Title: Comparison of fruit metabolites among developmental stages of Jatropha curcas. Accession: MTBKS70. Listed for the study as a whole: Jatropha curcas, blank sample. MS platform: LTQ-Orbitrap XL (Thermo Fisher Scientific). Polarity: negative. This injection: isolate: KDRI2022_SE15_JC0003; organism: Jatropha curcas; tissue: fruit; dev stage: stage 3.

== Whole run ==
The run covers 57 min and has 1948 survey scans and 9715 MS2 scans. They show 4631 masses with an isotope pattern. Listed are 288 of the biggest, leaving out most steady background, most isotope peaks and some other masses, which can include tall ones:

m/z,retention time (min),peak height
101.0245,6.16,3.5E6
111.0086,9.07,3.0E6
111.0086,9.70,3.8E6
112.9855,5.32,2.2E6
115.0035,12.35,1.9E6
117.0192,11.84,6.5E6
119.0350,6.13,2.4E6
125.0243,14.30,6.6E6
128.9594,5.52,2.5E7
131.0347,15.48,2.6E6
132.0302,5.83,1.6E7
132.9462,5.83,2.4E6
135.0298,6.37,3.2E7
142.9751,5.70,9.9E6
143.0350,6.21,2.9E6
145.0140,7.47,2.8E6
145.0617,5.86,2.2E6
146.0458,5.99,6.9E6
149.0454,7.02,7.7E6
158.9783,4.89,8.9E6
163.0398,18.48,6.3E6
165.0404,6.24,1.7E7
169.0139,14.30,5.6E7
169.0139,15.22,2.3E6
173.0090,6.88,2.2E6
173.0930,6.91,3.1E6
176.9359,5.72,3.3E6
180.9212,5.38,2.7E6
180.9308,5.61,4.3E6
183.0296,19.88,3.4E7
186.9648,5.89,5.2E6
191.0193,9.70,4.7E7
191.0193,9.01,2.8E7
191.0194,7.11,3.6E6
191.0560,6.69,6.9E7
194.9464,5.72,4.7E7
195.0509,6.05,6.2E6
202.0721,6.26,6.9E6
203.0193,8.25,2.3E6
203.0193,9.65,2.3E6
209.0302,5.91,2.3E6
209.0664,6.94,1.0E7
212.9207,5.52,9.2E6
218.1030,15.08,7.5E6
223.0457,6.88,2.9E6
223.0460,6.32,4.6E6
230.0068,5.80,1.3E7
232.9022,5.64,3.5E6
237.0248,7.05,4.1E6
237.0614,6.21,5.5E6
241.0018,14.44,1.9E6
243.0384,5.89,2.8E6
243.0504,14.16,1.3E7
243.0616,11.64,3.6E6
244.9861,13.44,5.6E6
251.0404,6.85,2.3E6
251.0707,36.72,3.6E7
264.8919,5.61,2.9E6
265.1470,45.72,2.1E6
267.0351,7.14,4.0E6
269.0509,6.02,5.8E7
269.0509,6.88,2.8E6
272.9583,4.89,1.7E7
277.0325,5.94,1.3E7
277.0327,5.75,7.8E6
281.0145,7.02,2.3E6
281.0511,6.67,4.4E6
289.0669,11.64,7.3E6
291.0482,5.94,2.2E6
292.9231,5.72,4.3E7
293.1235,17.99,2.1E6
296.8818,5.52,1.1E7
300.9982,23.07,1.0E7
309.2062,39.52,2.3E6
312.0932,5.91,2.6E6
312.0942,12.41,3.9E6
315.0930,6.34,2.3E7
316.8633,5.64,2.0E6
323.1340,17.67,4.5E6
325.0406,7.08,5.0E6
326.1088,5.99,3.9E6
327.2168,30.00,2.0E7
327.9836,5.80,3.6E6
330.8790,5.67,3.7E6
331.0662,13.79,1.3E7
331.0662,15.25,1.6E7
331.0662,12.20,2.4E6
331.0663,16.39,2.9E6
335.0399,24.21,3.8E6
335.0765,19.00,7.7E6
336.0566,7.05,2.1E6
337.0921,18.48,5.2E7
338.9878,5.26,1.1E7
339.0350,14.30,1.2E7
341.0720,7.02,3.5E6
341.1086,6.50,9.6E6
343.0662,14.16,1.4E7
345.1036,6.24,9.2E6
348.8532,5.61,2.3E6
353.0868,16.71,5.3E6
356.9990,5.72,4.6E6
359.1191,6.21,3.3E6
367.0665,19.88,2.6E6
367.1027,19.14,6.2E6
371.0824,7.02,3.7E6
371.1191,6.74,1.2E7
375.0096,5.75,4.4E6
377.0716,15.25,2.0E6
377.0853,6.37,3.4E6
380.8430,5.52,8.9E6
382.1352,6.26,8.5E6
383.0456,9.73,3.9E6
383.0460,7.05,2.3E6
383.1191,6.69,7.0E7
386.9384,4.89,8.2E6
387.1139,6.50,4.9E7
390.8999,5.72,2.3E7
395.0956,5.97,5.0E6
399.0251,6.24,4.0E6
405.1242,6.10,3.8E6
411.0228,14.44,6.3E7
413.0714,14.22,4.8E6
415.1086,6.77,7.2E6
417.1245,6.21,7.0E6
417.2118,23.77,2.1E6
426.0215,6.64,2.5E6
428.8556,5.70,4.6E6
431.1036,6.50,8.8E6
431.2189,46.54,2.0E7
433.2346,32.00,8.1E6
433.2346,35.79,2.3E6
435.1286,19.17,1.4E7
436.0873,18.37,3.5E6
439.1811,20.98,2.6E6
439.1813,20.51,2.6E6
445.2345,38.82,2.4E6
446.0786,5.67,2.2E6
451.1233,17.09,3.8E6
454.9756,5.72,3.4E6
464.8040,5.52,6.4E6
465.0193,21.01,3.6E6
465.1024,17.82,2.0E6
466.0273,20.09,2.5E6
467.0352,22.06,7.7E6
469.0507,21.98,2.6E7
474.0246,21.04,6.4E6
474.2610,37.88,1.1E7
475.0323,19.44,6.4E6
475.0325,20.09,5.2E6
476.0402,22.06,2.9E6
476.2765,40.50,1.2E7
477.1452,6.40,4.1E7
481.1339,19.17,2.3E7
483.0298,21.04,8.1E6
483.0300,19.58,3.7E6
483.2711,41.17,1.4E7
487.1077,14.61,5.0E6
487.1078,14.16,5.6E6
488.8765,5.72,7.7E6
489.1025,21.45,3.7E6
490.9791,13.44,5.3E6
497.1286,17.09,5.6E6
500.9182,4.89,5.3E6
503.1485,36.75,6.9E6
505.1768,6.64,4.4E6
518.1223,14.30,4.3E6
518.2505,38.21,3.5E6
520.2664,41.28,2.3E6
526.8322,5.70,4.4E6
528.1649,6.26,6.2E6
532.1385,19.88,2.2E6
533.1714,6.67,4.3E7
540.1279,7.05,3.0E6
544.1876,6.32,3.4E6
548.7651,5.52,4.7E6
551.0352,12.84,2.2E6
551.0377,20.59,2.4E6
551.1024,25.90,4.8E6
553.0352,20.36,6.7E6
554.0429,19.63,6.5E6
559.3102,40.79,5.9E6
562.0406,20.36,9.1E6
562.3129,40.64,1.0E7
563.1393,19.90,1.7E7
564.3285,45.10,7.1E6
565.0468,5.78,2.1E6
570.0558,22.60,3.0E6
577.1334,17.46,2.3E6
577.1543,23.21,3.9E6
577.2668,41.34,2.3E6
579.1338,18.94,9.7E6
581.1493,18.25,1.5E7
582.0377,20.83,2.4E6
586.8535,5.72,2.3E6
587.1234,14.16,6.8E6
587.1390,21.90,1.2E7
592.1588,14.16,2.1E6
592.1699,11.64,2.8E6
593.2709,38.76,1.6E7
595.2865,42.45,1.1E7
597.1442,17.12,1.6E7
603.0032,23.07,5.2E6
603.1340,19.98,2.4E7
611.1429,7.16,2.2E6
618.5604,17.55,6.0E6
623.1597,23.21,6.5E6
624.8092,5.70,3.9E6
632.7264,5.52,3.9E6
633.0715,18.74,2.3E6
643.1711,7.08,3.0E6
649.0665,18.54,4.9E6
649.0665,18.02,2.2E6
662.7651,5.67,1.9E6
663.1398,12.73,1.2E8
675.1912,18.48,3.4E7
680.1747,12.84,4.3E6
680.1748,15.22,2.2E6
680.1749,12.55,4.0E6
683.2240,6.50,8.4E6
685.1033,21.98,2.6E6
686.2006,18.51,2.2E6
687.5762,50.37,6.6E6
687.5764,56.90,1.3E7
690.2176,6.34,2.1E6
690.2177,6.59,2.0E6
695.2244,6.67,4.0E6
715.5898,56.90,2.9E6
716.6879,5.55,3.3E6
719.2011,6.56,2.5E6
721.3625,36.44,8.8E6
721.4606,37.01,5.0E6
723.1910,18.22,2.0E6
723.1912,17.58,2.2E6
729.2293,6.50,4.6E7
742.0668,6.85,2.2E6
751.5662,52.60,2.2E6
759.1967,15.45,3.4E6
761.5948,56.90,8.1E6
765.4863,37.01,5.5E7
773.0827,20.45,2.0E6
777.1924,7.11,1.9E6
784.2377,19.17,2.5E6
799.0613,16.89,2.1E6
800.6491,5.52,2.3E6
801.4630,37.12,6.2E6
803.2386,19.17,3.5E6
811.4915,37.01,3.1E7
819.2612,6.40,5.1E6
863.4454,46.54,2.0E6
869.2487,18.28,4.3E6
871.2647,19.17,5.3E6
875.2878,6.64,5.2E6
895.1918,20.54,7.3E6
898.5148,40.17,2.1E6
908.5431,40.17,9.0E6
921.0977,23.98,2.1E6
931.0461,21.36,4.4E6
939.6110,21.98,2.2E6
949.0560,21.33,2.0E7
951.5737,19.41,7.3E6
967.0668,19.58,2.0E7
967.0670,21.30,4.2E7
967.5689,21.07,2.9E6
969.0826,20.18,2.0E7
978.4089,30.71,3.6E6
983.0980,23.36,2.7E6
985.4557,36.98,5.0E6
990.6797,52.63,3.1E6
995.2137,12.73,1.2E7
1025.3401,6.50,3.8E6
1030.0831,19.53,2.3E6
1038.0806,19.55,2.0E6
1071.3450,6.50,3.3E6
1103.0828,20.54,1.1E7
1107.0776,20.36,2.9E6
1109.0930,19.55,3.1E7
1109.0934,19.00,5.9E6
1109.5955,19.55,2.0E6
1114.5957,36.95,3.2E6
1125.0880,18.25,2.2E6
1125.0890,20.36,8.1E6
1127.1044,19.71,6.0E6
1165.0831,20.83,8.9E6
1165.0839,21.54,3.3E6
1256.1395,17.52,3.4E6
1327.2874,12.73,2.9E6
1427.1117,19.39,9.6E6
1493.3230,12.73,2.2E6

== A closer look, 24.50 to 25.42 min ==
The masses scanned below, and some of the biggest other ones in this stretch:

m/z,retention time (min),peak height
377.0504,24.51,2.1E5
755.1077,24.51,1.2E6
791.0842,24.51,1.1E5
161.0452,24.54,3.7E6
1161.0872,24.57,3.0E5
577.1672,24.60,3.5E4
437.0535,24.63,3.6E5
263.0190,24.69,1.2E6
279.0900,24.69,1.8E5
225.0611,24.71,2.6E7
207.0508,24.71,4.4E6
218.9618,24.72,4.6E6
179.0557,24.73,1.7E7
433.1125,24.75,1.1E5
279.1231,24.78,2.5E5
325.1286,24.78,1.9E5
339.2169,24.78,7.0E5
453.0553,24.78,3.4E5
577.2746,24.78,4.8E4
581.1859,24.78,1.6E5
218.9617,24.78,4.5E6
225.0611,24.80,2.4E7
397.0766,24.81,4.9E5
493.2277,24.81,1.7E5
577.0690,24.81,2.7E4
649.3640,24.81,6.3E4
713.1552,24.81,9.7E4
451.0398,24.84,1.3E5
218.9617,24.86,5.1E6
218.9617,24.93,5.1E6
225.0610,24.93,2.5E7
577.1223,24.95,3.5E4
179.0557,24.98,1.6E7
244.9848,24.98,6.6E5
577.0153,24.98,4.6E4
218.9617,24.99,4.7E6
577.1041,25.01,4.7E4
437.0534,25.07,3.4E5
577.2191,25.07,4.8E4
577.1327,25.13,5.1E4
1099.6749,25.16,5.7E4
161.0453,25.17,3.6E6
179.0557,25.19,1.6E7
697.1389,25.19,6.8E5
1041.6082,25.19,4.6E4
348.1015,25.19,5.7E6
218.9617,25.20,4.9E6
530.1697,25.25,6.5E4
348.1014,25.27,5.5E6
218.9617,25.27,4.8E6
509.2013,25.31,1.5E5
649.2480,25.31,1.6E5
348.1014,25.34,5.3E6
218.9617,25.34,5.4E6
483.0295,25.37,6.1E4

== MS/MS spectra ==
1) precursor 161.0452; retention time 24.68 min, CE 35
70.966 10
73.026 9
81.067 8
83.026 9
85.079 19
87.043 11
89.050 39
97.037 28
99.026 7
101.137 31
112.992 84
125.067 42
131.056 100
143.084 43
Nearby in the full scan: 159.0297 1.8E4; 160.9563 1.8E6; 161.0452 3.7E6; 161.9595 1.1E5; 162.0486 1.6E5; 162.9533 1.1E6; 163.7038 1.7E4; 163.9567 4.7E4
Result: Best ion formula, uncertain: C6H9O5-. This scan alone may not settle the call. Some main peaks are unassigned, so the spectrum may be mixed.

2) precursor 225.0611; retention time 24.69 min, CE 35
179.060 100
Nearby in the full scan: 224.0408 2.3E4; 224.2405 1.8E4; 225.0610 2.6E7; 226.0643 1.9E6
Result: Best ion formula, uncertain: C7H13O8-. This scan alone may not settle the call.

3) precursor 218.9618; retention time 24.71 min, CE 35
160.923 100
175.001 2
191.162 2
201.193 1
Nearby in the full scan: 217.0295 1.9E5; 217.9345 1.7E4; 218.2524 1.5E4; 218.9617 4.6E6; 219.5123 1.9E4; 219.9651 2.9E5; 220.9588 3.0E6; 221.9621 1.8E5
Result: Reads as inorganic or metal-containing ion. Confidence 0.65.

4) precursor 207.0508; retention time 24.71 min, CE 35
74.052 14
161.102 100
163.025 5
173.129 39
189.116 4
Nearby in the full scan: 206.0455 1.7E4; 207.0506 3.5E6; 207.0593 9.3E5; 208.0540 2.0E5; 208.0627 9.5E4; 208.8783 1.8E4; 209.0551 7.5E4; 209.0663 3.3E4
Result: Best ion formula, uncertain: C7H11O7-. This ion alone may not settle the call. Some main peaks are unassigned, so the spectrum may be mixed.

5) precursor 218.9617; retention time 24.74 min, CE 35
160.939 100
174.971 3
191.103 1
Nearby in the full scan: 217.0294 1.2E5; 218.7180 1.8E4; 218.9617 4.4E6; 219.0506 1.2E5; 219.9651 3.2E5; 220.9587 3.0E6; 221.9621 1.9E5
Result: Ion formula C8H5Cl2O3-; adduct and structure open. This scan alone may not settle the call. Some main peaks are unassigned, so the spectrum may be mixed.

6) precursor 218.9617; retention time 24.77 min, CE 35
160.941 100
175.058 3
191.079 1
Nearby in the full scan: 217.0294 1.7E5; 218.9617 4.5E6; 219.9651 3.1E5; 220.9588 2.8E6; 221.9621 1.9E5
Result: Ion formula C8H5Cl2O3-; adduct and structure open. This scan alone may not settle the call. Some main peaks are unassigned, so the spectrum may be mixed.

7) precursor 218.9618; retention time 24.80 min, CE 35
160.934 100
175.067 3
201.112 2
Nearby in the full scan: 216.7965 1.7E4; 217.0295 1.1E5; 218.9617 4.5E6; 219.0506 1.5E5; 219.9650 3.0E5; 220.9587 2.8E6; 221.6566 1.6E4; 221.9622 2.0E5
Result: Best ion formula, uncertain: C8H5Cl2O3-. This scan alone may not settle the call. Some main peaks are unassigned, so the spectrum may be mixed.

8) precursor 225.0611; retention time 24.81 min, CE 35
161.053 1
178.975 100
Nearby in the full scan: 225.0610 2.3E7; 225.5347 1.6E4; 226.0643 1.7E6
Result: Best ion formula, uncertain: C7H13O8-. This scan alone may not settle the call. Some main peaks are unassigned, so the spectrum may be mixed.

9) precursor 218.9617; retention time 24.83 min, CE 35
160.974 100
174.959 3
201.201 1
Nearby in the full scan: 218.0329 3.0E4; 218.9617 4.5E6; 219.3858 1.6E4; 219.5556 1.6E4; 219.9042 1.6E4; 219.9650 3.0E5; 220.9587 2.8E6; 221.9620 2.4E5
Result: Best ion formula, uncertain: C8H5Cl2O3-. This scan alone may not settle the call. Some main peaks are unassigned, so the spectrum may be mixed.

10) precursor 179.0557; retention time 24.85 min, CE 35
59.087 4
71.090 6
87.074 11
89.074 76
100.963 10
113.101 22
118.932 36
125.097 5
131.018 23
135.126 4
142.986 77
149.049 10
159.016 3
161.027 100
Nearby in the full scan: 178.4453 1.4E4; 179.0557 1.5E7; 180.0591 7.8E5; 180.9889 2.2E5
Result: Best ion formula, uncertain: C6H11O6-. This scan alone may not settle the call. Some main peaks are unassigned, so the spectrum may be mixed.

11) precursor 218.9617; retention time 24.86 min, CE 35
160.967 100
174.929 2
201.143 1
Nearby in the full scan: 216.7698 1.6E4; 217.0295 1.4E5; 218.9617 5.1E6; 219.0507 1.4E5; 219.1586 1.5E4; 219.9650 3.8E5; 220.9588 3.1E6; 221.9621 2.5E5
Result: Ion formula C8H5Cl2O3-; adduct and structure open. This scan alone may not settle the call. Some main peaks are unassigned, so the spectrum may be mixed.

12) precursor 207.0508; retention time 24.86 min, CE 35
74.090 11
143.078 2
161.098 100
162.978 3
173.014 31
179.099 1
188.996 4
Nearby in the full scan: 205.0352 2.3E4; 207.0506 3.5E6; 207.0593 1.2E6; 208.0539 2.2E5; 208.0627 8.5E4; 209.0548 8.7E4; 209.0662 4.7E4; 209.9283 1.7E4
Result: Best ion formula, uncertain: C7H11O7-. This ion alone may not settle the call. Some main peaks are unassigned, so the spectrum may be mixed.

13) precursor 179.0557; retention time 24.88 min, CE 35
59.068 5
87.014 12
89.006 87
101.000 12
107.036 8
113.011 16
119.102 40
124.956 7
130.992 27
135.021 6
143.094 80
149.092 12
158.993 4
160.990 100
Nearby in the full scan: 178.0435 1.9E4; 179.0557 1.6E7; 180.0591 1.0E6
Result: Best ion formula, uncertain: C6H11O6-. This scan alone may not settle the call. Some main peaks are unassigned, so the spectrum may be mixed.

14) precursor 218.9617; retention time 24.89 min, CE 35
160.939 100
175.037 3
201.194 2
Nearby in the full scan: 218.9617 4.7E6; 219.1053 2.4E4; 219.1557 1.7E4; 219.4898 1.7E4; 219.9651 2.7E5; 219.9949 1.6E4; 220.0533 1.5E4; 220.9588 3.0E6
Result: Best ion formula, uncertain: C8H5Cl2O3-. This scan alone may not settle the call. Some main peaks are unassigned, so the spectrum may be mixed.

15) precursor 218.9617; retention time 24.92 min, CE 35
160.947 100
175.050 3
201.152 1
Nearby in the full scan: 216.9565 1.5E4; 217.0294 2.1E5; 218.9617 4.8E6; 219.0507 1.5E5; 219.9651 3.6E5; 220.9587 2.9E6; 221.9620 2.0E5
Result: Best ion formula, uncertain: C8H5Cl2O3-. This scan alone may not settle the call. Some main peaks are unassigned, so the spectrum may be mixed.

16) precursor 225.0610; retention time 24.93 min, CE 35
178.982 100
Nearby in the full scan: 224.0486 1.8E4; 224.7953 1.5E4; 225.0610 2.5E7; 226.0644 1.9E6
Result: Best ion formula, uncertain: C7H13O8-. This scan alone may not settle the call. Some main peaks are unassigned, so the spectrum may be mixed.

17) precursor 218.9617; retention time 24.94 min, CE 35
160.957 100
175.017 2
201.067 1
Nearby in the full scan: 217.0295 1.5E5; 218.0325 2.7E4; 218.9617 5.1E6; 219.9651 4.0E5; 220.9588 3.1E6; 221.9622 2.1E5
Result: [M-H]- of C8H6Cl2O3; a weak lead is 2,4-Dichlorophenoxyacetic acid, O=C(O)COc1ccc(Cl)cc1Cl or something close to it. Confidence 0.66. Class: Benzene and substituted derivatives.
Peaks: 160.957 = C6H3Cl2O-
Chance of each structure for C8H6Cl2O3 [M-H]-: 2,4-Dichlorophenoxyacetic acid, O=C(O)COc1ccc(Cl)cc1Cl 0.35; something else 0.65

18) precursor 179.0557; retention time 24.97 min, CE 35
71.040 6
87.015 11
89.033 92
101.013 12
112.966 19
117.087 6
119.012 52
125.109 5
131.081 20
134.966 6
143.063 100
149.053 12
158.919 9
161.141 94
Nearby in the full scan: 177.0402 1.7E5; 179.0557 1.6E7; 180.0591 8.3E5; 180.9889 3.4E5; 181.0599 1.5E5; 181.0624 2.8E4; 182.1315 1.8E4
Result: Best ion formula, uncertain: C6H11O6-. This scan alone may not settle the call. Some main peaks are unassigned, so the spectrum may be mixed.

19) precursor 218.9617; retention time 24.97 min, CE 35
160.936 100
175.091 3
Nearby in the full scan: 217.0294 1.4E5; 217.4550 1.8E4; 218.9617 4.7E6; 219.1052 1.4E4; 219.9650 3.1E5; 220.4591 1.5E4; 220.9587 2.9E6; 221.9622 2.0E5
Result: Ion formula C8H5Cl2O3-; adduct and structure open. This scan alone may not settle the call. Some main peaks are unassigned, so the spectrum may be mixed.

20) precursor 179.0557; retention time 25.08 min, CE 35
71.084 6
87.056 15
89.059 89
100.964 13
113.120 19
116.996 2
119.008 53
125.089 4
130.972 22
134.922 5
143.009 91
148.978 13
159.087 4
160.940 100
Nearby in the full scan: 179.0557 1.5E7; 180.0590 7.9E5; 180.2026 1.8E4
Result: Best ion formula, uncertain: C6H11O6-. This scan alone may not settle the call. Some main peaks are unassigned, so the spectrum may be mixed.

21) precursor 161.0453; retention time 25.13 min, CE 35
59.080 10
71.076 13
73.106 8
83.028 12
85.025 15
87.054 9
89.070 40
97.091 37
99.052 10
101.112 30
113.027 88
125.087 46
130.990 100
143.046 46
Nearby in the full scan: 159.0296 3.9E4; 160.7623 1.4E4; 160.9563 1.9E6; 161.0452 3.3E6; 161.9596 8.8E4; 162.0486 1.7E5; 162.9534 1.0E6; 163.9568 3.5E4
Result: Best ion formula, uncertain: C6H9O5-. Some main peaks are unassigned, so the spectrum may be mixed.

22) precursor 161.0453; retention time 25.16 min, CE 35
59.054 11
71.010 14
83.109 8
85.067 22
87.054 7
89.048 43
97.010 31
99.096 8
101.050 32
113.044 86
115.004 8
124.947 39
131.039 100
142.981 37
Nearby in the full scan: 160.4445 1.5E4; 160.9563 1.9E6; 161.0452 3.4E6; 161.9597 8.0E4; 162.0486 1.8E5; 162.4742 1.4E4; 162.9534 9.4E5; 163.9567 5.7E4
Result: Best ion formula, uncertain: C6H9O5-. This ion alone may not settle the call. Some main peaks are unassigned, so the spectrum may be mixed.

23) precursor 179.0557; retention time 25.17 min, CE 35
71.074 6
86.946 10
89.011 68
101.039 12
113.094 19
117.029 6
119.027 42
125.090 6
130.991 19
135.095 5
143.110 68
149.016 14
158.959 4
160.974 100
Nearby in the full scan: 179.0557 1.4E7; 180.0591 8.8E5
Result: Best ion formula, uncertain: C6H11O6-. This scan alone may not settle the call. Some main peaks are unassigned, so the spectrum may be mixed.

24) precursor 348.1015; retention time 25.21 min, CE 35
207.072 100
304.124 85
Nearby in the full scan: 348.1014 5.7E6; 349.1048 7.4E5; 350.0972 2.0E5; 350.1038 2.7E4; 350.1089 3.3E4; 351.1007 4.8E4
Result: [M-H]- of C16H19N3O4S; a weak lead is Ampicillin, CC1(C)SC2C(NC(=O)C(N)c3ccccc3)C(=O)N2C1C(=O)O or something close to it. This scan alone may not settle the call. Confidence 0.68.

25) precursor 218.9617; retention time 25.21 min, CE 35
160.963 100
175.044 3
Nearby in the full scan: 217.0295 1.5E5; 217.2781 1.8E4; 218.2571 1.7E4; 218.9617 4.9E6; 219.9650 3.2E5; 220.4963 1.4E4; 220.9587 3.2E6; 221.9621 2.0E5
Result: Ion formula C8H5Cl2O3-; adduct and structure open. Some main peaks are unassigned, so the spectrum may be mixed.

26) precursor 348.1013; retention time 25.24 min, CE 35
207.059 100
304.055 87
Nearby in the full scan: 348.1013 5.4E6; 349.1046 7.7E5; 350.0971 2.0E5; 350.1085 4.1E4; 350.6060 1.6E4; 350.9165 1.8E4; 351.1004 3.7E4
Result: [M-H]- of C16H19N3O4S; a weak lead is Ampicillin, CC1(C)SC2C(NC(=O)C(N)c3ccccc3)C(=O)N2C1C(=O)O or something close to it. This scan alone may not settle the call. Confidence 0.68.
Peaks: 207.059 = C10H11N2OS-

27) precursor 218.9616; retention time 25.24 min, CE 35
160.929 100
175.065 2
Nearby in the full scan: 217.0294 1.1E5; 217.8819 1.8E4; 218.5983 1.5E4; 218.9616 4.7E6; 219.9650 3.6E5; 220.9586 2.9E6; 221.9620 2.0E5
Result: Best ion formula, uncertain: C8H5Cl2O3-. Some main peaks are unassigned, so the spectrum may be mixed.

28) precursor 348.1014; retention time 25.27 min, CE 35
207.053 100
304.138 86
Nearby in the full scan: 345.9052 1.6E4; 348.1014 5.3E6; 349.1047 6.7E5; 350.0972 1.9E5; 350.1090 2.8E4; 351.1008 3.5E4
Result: [M-H]- of C16H19N3O4S; a weak lead is Ampicillin, CC1(C)SC2C(NC(=O)C(N)c3ccccc3)C(=O)N2C1C(=O)O or something close to it. This scan alone may not settle the call. Confidence 0.56.

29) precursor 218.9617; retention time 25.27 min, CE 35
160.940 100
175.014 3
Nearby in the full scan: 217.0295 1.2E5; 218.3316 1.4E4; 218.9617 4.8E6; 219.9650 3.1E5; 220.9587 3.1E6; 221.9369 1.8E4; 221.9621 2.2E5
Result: Best ion formula, uncertain: C8H5Cl2O3-. Some main peaks are unassigned, so the spectrum may be mixed.

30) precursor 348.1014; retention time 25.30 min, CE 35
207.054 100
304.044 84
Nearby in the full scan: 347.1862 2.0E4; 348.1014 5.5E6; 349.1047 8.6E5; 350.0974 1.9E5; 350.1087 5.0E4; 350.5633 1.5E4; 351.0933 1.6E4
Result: [M-H]- of C16H19N3O4S; a weak lead is Ampicillin, CC1(C)SC2C(NC(=O)C(N)c3ccccc3)C(=O)N2C1C(=O)O or something close to it. This scan alone may not settle the call. Confidence 0.68.

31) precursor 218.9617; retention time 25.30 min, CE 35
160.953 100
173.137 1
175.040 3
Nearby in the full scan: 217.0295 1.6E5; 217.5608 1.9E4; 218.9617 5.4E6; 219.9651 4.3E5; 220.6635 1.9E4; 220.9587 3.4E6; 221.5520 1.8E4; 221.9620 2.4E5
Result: Ion formula C8H5Cl2O3-; adduct and structure open. This scan alone may not settle the call. Some main peaks are unassigned, so the spectrum may be mixed.

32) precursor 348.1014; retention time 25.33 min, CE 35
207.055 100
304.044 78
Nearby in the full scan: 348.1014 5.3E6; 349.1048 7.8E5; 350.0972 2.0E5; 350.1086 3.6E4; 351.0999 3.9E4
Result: [M-H]- of C16H19N3O4S; a weak lead is Ampicillin, CC1(C)SC2C(NC(=O)C(N)c3ccccc3)C(=O)N2C1C(=O)O or something close to it. This scan alone may not settle the call. Confidence 0.68.
Peaks: 207.055 = C13H7N2O-

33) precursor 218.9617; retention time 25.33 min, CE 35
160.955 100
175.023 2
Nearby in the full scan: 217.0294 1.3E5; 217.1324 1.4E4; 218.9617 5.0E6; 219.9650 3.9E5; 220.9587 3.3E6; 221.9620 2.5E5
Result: Ion formula C8H5Cl2O3-; adduct and structure open. Some main peaks are unassigned, so the spectrum may be mixed.

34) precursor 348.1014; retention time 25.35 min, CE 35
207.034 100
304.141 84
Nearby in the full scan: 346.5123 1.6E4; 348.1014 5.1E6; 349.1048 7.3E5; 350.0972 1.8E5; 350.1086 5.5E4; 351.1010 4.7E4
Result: [M-H]- of C16H19N3O4S; a weak lead is Ampicillin, CC1(C)SC2C(NC(=O)C(N)c3ccccc3)C(=O)N2C1C(=O)O or something close to it. This scan alone may not settle the call. Confidence 0.56.

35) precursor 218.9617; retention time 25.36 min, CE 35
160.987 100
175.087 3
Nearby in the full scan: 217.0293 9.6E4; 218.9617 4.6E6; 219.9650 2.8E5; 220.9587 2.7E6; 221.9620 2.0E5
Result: Best ion formula, uncertain: C8H5Cl2O3-. This scan alone may not settle the call. Some main peaks are unassigned, so the spectrum may be mixed.

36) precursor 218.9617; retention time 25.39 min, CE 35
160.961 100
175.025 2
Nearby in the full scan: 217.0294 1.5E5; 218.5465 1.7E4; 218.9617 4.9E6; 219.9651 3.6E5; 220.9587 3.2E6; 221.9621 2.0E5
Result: Ion formula C8H5Cl2O3-; adduct and structure open. Some main peaks are unassigned, so the spectrum may be mixed.

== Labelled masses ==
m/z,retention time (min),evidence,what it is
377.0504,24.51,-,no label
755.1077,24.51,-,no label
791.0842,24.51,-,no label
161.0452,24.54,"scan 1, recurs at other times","tentatively C6H9O5- (the spectrum may be mixed) (perhaps background, or a peak's tail)"
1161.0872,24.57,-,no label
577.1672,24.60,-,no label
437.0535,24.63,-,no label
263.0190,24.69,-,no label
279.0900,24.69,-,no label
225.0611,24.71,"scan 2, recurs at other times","tentatively C7H13O8- (perhaps background, or a peak's tail)"
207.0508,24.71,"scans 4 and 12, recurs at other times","tentatively C7H11O7- (the spectrum may be mixed) (perhaps background, or a peak's tail)"
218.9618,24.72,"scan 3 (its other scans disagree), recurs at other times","probably an inorganic or metal-containing ion (perhaps background, or a peak's tail)"
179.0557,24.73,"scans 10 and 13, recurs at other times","tentatively C6H11O6- (the spectrum may be mixed) (perhaps background, or a peak's tail)"
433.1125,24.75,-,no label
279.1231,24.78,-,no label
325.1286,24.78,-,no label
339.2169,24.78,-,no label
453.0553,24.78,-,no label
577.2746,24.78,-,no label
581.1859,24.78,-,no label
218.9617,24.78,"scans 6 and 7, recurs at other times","probably C8H5Cl2O3- (the spectrum may be mixed) (perhaps background, or a peak's tail)"
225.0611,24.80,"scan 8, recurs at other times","tentatively C7H13O8- (the spectrum may be mixed) (perhaps background, or a peak's tail)"
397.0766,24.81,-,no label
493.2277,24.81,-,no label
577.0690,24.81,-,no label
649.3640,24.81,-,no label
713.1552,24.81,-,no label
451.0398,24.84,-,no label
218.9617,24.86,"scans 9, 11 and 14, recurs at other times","tentatively C8H5Cl2O3- (the spectrum may be mixed) (perhaps background, or a peak's tail)"
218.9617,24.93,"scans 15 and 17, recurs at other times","tentatively 2,4-Dichlorophenoxyacetic acid or an isomer, C8H6Cl2O3 [M-H]- (perhaps background, or a peak's tail)"
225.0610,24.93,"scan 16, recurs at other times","tentatively C7H13O8- (the spectrum may be mixed) (perhaps background, or a peak's tail)"
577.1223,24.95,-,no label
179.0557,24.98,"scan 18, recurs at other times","tentatively C6H11O6- (the spectrum may be mixed) (perhaps background, or a peak's tail)"
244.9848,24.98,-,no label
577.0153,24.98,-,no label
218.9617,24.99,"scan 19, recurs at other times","probably C8H5Cl2O3- (the spectrum may be mixed) (perhaps background, or a peak's tail)"
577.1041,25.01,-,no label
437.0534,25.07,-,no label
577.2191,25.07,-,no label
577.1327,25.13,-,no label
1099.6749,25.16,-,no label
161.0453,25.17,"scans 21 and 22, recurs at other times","tentatively C6H9O5- (the spectrum may be mixed) (perhaps background, or a peak's tail)"
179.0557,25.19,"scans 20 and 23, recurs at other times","tentatively C6H11O6- (the spectrum may be mixed) (perhaps background, or a peak's tail)"
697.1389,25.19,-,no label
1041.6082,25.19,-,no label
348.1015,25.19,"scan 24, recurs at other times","tentatively Ampicillin or an isomer, C16H19N3O4S [M-H]- (perhaps background, or a peak's tail)"
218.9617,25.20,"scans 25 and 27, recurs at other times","probably C8H5Cl2O3- (the spectrum may be mixed) (perhaps background, or a peak's tail)"
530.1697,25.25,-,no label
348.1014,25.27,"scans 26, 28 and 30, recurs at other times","tentatively Ampicillin or an isomer, C16H19N3O4S [M-H]- (perhaps background, or a peak's tail)"
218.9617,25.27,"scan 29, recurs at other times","tentatively C8H5Cl2O3- (the spectrum may be mixed) (perhaps background, or a peak's tail)"
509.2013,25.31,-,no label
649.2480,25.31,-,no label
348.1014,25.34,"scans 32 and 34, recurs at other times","tentatively Ampicillin or an isomer, C16H19N3O4S [M-H]- (perhaps background, or a peak's tail)"
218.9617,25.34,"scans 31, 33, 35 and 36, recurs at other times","probably C8H5Cl2O3- (the spectrum may be mixed) (perhaps background, or a peak's tail)"
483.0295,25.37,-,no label